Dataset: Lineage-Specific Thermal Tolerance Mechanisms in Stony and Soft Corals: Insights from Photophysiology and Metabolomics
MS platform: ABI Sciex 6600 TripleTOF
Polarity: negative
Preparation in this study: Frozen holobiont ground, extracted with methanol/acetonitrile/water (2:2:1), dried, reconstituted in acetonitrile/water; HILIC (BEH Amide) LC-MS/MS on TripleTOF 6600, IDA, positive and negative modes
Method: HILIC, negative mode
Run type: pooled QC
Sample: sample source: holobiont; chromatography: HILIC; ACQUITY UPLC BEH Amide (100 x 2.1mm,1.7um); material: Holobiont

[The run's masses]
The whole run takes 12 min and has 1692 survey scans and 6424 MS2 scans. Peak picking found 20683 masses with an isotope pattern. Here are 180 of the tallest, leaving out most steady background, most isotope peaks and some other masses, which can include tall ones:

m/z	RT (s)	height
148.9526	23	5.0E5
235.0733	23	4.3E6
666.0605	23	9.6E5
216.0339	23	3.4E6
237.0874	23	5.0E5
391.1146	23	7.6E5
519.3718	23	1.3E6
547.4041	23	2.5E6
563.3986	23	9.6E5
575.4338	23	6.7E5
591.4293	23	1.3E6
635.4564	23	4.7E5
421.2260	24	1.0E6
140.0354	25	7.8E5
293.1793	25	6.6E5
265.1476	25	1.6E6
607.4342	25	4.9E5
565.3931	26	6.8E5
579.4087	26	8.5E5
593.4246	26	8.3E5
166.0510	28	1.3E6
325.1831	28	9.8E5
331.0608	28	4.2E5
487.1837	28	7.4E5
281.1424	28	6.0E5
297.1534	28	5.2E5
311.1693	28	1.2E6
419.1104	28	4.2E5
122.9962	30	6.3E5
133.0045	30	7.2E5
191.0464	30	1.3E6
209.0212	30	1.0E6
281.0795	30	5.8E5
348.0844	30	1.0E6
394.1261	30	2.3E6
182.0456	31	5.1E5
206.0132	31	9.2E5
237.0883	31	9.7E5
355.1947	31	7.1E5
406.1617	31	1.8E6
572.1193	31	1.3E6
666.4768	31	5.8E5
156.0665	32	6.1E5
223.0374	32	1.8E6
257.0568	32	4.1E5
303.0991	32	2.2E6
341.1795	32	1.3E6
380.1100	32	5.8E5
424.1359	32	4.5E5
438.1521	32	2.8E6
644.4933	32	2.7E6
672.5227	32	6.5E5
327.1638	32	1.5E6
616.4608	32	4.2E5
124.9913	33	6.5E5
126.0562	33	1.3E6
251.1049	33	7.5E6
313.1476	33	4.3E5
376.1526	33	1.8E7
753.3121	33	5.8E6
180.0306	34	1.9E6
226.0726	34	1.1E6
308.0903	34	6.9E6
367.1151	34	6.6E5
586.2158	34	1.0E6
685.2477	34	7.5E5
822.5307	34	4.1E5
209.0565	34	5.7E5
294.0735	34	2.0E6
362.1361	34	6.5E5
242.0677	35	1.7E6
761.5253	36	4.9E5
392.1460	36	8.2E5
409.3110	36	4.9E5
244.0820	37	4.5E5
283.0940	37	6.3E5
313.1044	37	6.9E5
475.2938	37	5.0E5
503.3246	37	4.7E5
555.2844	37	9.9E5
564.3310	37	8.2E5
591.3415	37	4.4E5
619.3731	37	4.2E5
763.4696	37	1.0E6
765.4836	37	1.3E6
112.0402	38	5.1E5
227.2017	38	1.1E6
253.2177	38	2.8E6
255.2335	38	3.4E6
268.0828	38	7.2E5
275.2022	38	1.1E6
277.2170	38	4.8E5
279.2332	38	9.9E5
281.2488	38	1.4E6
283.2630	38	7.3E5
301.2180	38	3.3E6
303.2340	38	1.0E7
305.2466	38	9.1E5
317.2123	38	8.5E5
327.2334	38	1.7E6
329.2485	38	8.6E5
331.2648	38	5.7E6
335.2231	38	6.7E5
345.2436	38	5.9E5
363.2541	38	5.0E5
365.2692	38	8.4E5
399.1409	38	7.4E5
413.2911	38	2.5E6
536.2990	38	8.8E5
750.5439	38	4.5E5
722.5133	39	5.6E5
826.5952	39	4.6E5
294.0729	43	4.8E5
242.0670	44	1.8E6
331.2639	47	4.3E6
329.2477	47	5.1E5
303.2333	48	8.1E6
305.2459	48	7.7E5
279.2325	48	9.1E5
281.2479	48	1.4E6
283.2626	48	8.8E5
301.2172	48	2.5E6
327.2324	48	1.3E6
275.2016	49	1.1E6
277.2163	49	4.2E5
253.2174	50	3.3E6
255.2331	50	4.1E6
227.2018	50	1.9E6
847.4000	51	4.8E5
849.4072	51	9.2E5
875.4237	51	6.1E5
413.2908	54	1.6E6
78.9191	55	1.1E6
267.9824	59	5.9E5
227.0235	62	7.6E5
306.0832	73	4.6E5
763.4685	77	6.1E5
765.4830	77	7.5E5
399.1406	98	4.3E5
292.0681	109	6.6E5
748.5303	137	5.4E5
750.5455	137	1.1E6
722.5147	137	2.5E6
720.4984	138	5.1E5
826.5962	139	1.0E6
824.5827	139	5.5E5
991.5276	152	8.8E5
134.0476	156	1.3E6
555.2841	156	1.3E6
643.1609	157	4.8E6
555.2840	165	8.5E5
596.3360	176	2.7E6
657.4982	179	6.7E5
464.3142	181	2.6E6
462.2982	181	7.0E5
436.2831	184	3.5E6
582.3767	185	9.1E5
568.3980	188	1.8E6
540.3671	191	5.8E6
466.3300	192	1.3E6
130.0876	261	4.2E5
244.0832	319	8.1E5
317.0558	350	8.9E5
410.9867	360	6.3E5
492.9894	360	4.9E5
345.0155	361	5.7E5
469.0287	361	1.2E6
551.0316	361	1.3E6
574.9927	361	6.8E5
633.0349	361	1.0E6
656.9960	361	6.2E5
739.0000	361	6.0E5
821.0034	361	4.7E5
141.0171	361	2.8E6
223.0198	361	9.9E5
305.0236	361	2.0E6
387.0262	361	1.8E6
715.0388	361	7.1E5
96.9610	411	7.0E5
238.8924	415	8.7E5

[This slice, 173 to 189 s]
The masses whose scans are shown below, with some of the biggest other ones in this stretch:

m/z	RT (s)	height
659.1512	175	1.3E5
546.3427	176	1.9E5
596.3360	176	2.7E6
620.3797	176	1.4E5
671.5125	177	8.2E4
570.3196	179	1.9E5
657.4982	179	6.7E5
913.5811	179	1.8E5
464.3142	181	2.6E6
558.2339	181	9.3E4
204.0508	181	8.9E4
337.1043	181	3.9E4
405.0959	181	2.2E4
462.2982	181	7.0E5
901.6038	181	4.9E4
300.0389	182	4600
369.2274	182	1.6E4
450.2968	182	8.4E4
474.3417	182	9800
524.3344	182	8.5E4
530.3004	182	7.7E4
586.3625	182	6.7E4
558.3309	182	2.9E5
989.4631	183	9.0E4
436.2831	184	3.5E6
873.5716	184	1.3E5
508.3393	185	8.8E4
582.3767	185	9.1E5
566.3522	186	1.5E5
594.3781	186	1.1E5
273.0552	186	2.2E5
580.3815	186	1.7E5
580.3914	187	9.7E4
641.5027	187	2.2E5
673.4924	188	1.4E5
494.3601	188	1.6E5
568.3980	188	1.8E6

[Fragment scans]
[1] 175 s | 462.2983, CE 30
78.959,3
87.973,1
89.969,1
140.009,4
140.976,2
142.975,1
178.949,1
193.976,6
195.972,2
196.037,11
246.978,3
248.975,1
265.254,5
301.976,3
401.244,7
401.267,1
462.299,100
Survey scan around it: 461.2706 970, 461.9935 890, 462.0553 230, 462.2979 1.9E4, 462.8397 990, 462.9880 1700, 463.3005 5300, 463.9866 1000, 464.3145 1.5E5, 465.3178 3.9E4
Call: Ion C23H45NO6P-, likely [M-H]- of C23H46NO6P; structure open. Likely class: Glycerophospholipids.
Peak formulas, by exact mass: 78.959 O3P-; 142.975 CH4O6P-; 196.037 C5H11NO5P-; 265.254 C18H33O-; 401.244 C21H38O5P- (C2H7NO lost); 462.299 C23H45NO6P- (precursor)

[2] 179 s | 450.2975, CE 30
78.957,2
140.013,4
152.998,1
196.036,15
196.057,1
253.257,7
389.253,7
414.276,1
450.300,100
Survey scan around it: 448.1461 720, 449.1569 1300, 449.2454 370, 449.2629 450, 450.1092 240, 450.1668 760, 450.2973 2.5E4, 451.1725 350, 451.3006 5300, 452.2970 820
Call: The ion is C22H45NO6P-. Likely class: Glycerophospholipids.
Peak formulas, by exact mass: 196.036 C5H11NO5P-; 414.276 C22H41NO4P- (2 H2O lost); 450.300 C22H45NO6P- (precursor)

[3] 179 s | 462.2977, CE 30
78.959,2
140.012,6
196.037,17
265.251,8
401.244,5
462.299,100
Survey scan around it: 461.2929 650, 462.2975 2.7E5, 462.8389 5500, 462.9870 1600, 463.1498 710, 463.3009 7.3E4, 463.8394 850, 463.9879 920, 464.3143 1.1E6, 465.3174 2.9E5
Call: The ion is C23H45NO6P-.
Peak formulas, by exact mass: 78.959 O3P-; 140.012 C2H7NO4P-; 196.037 C5H11NO5P-; 265.251 C18H33O-; 401.244 C21H38O5P- (C2H7NO lost); 462.299 C23H45NO6P- (precursor)

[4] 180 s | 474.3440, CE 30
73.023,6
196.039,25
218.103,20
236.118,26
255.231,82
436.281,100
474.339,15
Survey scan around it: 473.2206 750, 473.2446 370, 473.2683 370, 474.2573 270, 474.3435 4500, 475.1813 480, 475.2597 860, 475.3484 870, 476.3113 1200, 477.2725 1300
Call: Tentative formulas, best first: C25H48NO7-, score 0.53. Top candidate: [M-H]- of C25H49NO7. If C25H48NO7-: peaks explained: 255.231 C16H31O2-, 218.103 C9H16NO5-.

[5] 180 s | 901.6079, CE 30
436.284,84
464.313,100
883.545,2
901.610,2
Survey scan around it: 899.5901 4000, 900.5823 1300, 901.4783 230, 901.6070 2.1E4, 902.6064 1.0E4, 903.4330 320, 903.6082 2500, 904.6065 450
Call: Likely the lipid LPE O-17:1 (C22H46NO6P, [2M-H]-). This ion alone may not settle the call.

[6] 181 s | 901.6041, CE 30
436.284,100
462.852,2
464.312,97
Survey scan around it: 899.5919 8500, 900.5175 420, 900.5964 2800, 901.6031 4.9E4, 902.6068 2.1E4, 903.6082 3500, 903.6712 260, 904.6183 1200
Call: The ion is C44H91N2O12P2-. This ion alone may not settle the call.

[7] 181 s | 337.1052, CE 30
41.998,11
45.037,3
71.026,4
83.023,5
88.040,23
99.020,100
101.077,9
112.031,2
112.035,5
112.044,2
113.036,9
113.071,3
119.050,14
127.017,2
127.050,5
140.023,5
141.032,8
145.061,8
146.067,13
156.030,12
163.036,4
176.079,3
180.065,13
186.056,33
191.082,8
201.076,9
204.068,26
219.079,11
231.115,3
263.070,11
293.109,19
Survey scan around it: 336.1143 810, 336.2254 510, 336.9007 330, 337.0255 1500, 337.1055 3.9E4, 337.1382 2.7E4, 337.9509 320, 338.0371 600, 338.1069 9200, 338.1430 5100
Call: By mass alone: 88.040 C3H6NO2-.

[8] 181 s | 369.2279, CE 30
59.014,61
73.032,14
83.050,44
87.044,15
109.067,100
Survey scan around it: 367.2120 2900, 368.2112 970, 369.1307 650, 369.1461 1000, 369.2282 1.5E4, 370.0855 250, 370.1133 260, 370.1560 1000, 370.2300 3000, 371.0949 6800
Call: Best ion formula, uncertain: C20H33O6-.
Peak formulas, by exact mass: 59.014 C2H3O2-; 83.050 C5H7O-; 87.044 C4H7O2-
Candidates for C20H34O6 [M-H]-, with the chance of each: 0.15 CC(CCCC1(C)OCC(=CCO)CCC1O)C(=O)C=CC(C)(C)OO; 0.85 other

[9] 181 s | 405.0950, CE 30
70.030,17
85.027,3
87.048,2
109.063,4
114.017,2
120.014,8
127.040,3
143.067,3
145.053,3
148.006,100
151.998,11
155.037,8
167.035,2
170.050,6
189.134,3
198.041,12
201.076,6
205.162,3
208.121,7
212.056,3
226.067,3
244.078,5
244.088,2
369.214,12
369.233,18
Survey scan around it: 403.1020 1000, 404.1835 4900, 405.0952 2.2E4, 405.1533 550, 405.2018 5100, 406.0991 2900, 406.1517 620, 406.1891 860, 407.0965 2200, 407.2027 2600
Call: By mass alone: 70.030 C3H4NO-.

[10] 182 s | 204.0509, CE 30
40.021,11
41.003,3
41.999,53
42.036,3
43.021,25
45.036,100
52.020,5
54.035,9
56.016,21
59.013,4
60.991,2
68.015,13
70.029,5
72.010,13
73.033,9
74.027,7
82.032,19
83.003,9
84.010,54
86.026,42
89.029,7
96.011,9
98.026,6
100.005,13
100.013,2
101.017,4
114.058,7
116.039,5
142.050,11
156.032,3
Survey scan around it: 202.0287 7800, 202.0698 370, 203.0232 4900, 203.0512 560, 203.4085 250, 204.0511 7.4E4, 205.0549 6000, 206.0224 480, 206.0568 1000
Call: Ion C7H10NO6-, likely [M-H]- of C7H11NO6; structure open. Likely class: Carboxylic acids and derivatives.
Peak formulas, by exact mass: 41.999 CNO-; 45.036 C2H5O-; 52.020 C3H2N-; 54.035 C3H4N-; 56.016 C2H2NO-; 59.013 C2H3O2-; 68.015 C3H2NO-; 70.029 C3H4NO-; 72.010 C2H2NO2-; 84.010 C3H2NO2-; 100.005 C3H2NO3-; 142.050 C6H8NO3- (CH2O3 lost)
Candidates for C7H11NO6 [M-H]-, with the chance of each: 0.40 2-[(2-ethoxy-2-oxoacetyl)amino]-3-hydroxypropanoic acid, CCOC(=O)C(=O)NC(CO)C(=O)O; 0.60 other

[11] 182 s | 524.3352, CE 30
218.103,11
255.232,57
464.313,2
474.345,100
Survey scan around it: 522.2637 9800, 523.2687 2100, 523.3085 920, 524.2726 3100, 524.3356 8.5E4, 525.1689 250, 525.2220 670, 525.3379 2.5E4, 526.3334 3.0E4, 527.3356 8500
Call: The ion is C25H51NO8P-. This ion alone may not settle the call.

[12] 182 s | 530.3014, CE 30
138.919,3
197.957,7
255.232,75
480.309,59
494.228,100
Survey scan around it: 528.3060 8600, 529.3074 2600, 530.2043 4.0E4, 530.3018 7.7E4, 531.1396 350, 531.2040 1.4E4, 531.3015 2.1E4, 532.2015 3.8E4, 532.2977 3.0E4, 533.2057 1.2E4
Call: The ion is C24H50ClNO7P-.

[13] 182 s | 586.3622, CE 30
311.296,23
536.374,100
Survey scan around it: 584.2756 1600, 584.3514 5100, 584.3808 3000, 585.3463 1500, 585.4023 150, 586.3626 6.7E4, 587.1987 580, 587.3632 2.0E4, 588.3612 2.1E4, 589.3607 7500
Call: Best ion formula, uncertain: C28H58ClNO7P-. A better scan would help confirm this.

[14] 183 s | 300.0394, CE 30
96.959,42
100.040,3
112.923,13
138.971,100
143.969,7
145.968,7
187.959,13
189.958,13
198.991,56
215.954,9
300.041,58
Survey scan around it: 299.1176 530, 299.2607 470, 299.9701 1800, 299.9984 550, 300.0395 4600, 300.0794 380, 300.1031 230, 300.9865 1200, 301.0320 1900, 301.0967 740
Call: [M-H]- of C8H15NO9S; best candidate, uncertain: N-Acetylglucosamine 6-sulfate, CC(=O)NC1C(O)OC(COS(=O)(=O)O)C(O)C1O. Likely class: Organooxygen compounds.
Peak formulas, by exact mass: 96.959 HO4S-; 138.971 C2H3O5S-; 198.991 C4H7O7S-; 300.041 C8H14NO9S- (precursor)
Candidates for C8H15NO9S [M-H]-, with the chance of each: 0.57 N-Acetylglucosamine 6-sulfate, CC(=O)NC1C(O)OC(COS(=O)(=O)O)C(O)C1O; 0.03 N-Acetylgalactosamine 6-sulfate, CC(=O)NC(C=O)C(O)C(O)C(O)COS(=O)(=O)O; 0.40 other

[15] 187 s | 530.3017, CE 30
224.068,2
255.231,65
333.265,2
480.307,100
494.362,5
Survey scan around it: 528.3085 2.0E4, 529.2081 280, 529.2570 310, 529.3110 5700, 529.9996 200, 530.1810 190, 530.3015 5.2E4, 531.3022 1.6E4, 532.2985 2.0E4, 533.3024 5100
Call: Likely the lipid LPC 16:0 (C24H50NO7P, [M+Cl]-).
Peak formulas, by exact mass: 255.231 C16H31O2-

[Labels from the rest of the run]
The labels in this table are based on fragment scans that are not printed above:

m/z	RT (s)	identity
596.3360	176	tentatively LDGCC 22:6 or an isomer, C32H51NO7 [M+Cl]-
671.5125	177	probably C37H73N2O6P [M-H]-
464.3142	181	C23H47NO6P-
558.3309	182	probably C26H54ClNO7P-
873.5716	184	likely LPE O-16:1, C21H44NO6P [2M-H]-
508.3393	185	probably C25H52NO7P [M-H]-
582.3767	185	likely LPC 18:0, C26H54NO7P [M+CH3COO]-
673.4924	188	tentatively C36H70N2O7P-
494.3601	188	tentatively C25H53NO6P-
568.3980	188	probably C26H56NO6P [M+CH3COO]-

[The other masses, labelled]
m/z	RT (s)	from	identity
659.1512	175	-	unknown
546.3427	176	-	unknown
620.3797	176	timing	probably [M+CH3COO]- of the molecule that gives 596.3360 (tentatively LDGCC 22:6 or an isomer)
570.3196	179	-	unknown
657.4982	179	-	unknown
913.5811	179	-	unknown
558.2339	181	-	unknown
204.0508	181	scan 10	probably C7H11NO6 [M-H]-
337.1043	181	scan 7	unknown
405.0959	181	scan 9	unknown
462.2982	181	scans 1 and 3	probably C23H46NO6P [M-H]-
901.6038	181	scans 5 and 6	likely LPE O-17:1, C22H46NO6P [2M-H]-
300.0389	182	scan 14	tentatively N-Acetylglucosamine 6-sulfate, C8H15NO9S [M-H]-
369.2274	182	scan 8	tentatively C20H33O6-
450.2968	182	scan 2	C22H45NO6P-
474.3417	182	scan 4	unknown
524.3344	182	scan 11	probably C25H51NO8P-
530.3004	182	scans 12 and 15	likely LPC 16:0, C24H50NO7P [M+Cl]-
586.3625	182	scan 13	tentatively C28H58ClNO7P-
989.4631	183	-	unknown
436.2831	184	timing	probably [M-H]- of the molecule that gives 873.5716 (likely LPE O-16:1)
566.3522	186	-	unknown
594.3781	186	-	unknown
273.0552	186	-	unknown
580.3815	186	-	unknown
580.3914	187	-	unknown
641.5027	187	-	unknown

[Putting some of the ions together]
- At 176 s, 2 masses probably come from one molecule, tentatively LDGCC 22:6 or an isomer (C32H51NO7): 596.3360 [M+Cl]- and 620.3797 [M+CH3COO]-.
- At 184 s, 2 masses probably come from one molecule, likely LPE O-16:1 (C21H44NO6P): 873.5716 [2M-H]- and 436.2831 [M-H]-.